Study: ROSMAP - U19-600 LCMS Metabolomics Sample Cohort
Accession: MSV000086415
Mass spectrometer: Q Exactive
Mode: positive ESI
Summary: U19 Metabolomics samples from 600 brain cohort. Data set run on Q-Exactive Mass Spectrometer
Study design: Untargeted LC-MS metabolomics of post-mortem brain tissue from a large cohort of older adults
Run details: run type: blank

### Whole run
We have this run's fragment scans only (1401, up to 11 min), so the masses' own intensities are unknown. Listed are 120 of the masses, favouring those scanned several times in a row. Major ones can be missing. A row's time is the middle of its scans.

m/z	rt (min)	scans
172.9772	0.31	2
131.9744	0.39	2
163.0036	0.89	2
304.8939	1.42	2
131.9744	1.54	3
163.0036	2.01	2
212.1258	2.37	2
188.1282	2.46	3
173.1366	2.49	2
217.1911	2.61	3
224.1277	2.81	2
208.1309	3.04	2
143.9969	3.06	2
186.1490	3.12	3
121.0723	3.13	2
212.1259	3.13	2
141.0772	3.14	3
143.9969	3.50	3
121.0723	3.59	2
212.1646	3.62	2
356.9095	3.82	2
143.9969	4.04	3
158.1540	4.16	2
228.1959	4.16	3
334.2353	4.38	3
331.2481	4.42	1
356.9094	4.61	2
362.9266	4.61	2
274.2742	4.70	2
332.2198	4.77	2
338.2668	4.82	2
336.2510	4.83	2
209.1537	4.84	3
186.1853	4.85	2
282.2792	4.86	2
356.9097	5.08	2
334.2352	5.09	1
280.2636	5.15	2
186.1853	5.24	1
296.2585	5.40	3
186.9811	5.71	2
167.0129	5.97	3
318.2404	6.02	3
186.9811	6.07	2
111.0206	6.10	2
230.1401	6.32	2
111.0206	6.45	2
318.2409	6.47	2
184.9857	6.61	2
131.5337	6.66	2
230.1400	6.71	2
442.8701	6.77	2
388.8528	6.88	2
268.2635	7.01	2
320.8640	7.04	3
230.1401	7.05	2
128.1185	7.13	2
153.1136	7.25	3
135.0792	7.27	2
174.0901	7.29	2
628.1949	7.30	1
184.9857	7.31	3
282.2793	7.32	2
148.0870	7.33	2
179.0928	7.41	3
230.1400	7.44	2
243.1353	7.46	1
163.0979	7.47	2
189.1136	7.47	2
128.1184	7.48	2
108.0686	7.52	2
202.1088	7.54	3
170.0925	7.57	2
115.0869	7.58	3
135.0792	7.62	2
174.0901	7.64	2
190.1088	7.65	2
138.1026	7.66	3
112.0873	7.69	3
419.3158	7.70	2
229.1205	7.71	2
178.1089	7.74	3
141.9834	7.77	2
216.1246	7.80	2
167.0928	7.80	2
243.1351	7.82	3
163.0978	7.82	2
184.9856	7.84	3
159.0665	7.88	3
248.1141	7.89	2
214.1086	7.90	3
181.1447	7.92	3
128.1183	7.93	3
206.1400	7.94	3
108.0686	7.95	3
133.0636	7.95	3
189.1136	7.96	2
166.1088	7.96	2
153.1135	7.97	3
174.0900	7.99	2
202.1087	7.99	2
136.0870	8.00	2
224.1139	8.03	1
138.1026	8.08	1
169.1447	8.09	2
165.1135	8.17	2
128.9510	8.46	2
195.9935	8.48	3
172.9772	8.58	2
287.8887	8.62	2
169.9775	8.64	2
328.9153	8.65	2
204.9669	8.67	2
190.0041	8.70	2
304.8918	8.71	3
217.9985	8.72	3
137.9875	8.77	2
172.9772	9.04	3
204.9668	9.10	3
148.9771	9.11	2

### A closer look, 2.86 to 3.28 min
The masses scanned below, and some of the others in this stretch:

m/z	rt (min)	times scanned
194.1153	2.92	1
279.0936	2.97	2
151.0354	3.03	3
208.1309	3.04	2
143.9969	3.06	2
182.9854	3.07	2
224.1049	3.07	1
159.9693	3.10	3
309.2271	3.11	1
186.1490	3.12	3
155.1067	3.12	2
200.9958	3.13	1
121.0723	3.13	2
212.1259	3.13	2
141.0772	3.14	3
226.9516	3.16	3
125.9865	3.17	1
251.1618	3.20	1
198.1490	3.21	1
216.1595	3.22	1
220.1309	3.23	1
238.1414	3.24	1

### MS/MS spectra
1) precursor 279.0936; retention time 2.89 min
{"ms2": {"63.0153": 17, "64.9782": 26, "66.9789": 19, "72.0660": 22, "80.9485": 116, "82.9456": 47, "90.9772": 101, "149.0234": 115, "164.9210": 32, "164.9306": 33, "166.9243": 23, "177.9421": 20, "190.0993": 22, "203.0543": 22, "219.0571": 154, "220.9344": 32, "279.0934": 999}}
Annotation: Ion formula C18H16OP+; adduct and structure open. A better scan would help confirm this.

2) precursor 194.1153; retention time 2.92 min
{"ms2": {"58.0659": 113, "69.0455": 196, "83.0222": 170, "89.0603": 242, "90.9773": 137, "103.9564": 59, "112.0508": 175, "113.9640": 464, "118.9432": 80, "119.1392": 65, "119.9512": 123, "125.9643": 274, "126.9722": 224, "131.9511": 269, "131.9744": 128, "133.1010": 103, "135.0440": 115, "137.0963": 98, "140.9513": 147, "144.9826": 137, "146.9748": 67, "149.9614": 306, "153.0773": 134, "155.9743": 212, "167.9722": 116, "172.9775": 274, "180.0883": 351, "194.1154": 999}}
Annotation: Reads as inorganic or metal-containing ion. A better scan would help confirm this.

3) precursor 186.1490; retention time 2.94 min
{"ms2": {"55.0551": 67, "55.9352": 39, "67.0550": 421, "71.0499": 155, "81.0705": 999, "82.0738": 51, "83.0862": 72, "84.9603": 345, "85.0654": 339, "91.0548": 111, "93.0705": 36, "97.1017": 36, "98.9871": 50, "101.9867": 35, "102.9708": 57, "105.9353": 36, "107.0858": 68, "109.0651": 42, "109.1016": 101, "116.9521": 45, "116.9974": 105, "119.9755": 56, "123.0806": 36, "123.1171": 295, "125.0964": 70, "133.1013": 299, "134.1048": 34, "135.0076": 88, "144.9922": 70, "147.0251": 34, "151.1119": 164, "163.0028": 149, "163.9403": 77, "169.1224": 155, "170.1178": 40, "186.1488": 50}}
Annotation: Ion C10H20NO2+, likely [M+NH4]+ of C10H16O2; structure open.
Peak assignments:
- 186.1488: C10H20NO2+ precursor
- 169.1224: C10H17O2+
- 151.1119: C10H15O+
- 133.1013: C10H13+
- 125.0964: C8H13O+
- 123.1171: C9H15+
- 109.1016: C8H13+
- 109.0651: C7H9O+
- 107.0858: C8H11+
- 91.0548: C7H7+
- 85.0654: C5H9O+
- 83.0862: C6H11+
- 81.0705: C6H9+
- 71.0499: C4H7O+
- 67.0550: C5H7+
- 55.0551: C4H7+

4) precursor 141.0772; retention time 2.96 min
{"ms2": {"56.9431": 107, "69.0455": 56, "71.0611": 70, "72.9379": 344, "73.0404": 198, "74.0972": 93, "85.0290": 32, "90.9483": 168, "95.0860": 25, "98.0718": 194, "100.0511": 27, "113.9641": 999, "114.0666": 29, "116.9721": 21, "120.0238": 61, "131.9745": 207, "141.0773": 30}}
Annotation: Tentative composition C5H9N4O+. Some main peaks are unassigned, so the spectrum may be mixed.

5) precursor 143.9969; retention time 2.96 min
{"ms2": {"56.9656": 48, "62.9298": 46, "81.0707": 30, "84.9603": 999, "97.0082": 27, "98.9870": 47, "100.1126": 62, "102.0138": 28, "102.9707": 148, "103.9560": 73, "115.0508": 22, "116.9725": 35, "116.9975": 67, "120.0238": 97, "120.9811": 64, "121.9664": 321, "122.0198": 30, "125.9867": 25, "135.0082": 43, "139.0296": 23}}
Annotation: Reads as inorganic or metal-containing ion.

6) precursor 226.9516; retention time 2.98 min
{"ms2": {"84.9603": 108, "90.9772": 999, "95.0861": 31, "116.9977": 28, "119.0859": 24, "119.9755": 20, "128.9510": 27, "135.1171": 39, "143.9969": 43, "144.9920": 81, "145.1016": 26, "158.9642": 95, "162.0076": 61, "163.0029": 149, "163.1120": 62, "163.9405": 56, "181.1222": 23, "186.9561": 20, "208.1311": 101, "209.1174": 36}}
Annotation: Reads as salt cluster ion.

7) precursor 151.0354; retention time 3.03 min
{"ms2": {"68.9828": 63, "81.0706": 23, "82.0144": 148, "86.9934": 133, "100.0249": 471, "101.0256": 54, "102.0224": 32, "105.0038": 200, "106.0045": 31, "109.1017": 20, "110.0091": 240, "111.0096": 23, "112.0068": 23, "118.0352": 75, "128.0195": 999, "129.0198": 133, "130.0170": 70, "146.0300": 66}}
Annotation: Likely magnesium adduct ion: MgC5H7N2O2+.

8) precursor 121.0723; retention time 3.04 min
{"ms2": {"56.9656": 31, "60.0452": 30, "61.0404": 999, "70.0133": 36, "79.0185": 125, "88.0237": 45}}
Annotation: Tentative composition C2H9N4O2+.

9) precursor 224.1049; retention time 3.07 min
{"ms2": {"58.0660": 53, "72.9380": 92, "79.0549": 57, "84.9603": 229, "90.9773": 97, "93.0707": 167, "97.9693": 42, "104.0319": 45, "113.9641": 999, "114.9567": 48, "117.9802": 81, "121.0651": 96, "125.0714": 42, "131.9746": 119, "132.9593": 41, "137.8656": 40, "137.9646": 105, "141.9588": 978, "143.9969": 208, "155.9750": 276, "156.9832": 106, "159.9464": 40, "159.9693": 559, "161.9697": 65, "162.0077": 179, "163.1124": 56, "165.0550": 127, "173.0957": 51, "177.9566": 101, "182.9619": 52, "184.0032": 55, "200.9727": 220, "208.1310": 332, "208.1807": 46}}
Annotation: Small ions: 163.1124 C11H15O+, 121.0651 C8H9O+, 93.0707 C7H9+, 79.0549 C6H7+.

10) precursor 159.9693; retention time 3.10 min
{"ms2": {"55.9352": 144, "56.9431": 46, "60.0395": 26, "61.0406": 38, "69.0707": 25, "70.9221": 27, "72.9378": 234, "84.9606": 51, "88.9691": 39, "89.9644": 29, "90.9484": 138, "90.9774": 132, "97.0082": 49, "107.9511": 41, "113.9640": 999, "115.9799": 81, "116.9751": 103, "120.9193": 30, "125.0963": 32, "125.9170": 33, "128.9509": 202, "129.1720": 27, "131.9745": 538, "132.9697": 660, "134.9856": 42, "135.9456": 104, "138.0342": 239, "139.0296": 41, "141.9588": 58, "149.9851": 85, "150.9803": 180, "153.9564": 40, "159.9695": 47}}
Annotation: Reads as inorganic or metal-containing ion.

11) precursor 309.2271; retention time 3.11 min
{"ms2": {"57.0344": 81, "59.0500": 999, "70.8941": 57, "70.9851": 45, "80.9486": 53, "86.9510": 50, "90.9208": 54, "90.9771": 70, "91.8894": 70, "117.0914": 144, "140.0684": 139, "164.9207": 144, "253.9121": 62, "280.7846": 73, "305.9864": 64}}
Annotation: [M+H]+ of C15H32O6; best candidate, uncertain: PPG (5), CC(O)COC(C)COC(C)COC(C)COC(C)CO.
Peak assignments:
- 117.0914: C6H13O2+
- 59.0500: C3H7O+
- 57.0344: C3H5O+
Chance of each structure for C15H32O6 [M+H]+:
- PPG (5), CC(O)COC(C)COC(C)COC(C)COC(C)CO 63%
- CC(O)COCC(C)OC(C)COCC(C)OC(C)CO 5%
- not listed 32%

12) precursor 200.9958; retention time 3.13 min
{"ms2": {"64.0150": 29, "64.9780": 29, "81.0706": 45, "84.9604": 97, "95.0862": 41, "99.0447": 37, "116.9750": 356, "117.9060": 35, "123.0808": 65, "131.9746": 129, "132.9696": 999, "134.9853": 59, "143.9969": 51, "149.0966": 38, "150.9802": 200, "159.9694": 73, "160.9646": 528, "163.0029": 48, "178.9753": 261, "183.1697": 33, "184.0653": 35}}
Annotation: Reads as inorganic or metal-containing ion.

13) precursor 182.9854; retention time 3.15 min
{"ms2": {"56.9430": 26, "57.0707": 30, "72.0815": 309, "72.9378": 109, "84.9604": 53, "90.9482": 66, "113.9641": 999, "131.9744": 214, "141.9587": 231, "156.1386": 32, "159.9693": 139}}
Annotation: Likely iron adduct ion: FeC5H7N2O2+.

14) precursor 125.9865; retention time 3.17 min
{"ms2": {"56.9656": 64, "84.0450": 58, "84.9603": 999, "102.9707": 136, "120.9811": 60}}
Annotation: Likely calcium adduct ion: CaC3H4NO2+.

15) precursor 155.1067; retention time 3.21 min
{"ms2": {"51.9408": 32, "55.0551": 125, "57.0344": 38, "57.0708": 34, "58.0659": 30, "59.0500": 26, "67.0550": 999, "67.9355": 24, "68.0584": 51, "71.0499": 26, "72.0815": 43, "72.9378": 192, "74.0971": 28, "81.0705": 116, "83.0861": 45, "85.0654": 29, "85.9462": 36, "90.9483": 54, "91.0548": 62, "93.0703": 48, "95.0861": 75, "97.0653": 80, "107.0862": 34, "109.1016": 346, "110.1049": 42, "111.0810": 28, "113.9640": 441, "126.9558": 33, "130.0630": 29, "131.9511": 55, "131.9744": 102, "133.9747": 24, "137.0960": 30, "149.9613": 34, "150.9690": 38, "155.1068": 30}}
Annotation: Ion C9H15O2+, likely [M+H]+ of C9H14O2; structure open.
Peak assignments:
- 155.1068: C9H15O2+ precursor
- 109.1016: C8H13+
- 97.0653: C6H9O+
- 95.0861: C7H11+
- 93.0703: C7H9+
- 91.0548: C7H7+
- 83.0861: C6H11+
- 81.0705: C6H9+
- 67.0550: C5H7+
- 55.0551: C4H7+

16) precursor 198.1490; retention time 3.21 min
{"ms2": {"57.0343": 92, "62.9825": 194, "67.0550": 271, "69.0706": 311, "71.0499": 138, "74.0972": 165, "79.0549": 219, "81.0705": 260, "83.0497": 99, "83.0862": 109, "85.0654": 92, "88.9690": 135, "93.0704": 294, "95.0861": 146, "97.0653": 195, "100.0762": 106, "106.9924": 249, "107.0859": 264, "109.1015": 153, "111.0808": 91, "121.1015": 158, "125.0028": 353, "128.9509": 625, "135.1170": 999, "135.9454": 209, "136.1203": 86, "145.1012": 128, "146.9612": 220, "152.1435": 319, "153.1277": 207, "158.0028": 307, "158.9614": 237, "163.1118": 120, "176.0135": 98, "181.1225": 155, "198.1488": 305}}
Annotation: Tentative composition C11H20NO2+.
Peak assignments:
- 198.1488: C11H20NO2+ precursor
- 181.1225: C11H17O2+
- 163.1118: C11H15O+
- 153.1277: C10H17O+
- 152.1435: C10H18N+
- 145.1012: C11H13+
- 135.1170: C10H15+
- 121.1015: C9H13+
- 111.0808: C7H11O+
- 109.1015: C8H13+
- 107.0859: C8H11+
- 100.0762: C5H10NO+
- 97.0653: C6H9O+
- 95.0861: C7H11+
- 93.0704: C7H9+
- 85.0654: C5H9O+
- 83.0862: C6H11+
- 83.0497: C5H7O+
- 81.0705: C6H9+
- 79.0549: C6H7+
- 74.0972: C4H12N+
- 71.0499: C4H7O+
- 69.0706: C5H9+
- 67.0550: C5H7+
- 57.0343: C3H5O+

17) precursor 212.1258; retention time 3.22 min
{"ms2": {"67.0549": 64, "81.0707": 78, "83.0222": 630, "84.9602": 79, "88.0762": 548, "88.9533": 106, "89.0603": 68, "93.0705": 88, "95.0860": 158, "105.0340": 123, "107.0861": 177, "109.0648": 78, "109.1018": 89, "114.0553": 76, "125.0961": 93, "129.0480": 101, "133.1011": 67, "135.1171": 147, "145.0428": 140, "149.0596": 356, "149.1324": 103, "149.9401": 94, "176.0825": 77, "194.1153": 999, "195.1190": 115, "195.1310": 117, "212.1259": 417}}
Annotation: Tentative composition C9H19NNaO3+. Another ion of the same compound would help confirm this.

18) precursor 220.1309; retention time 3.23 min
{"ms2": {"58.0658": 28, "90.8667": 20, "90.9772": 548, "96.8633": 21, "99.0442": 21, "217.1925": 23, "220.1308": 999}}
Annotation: Reads as inorganic or metal-containing ion. A better scan would help confirm this.

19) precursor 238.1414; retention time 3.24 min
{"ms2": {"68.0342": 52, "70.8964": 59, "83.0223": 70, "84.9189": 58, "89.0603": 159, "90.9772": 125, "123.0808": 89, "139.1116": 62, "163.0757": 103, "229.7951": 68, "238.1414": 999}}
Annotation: Ion formula C11H21NNaO3+; adduct and structure open. Another ion of the same compound would help confirm this.

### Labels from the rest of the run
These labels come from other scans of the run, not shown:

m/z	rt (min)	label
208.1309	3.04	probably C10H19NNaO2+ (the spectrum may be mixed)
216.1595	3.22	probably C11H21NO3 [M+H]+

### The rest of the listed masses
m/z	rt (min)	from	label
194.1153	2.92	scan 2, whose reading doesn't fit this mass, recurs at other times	not assigned (perhaps background, or a peak's tail)
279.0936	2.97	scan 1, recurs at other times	probably C18H16OP+ (perhaps background, or a peak's tail)
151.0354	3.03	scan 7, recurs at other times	probably a magnesium adduct ion (perhaps background, or a peak's tail)
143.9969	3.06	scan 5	probably an inorganic or metal-containing ion
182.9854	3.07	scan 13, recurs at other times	probably an iron adduct ion (perhaps background, or a peak's tail)
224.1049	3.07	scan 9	not assigned
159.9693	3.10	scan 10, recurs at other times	probably an inorganic or metal-containing ion (perhaps background, or a peak's tail)
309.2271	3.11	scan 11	tentatively PPG (5), C15H32O6 [M+H]+, usually a lab contaminant
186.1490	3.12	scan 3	probably C10H16O2 [M+NH4]+
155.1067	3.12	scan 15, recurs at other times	probably C9H14O2 [M+H]+ (perhaps background, or a peak's tail)
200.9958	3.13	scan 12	probably an inorganic or metal-containing ion
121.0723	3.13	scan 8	tentatively C2H9N4O2+
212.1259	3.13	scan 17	tentatively C9H19NNaO3+
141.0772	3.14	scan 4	tentatively C5H9N4O+ (the spectrum may be mixed)
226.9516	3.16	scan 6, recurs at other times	probably a salt cluster ion (perhaps background, or a peak's tail)
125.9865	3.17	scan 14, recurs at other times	probably a calcium adduct ion (perhaps background, or a peak's tail)
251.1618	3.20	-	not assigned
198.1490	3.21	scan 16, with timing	probably [M+H-H2O]+ of the molecule that gives 216.1595 (C11H21NO3)
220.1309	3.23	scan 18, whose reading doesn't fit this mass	not assigned
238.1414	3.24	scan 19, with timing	probably [M+Na]+ of the molecule that gives 216.1595 (C11H21NO3)

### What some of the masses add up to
- At 3.22 min, 3 masses probably come from one molecule, C11H21NO3: 216.1595 [M+H]+, 238.1414 [M+Na]+ and 198.1490 [M+H-H2O]+.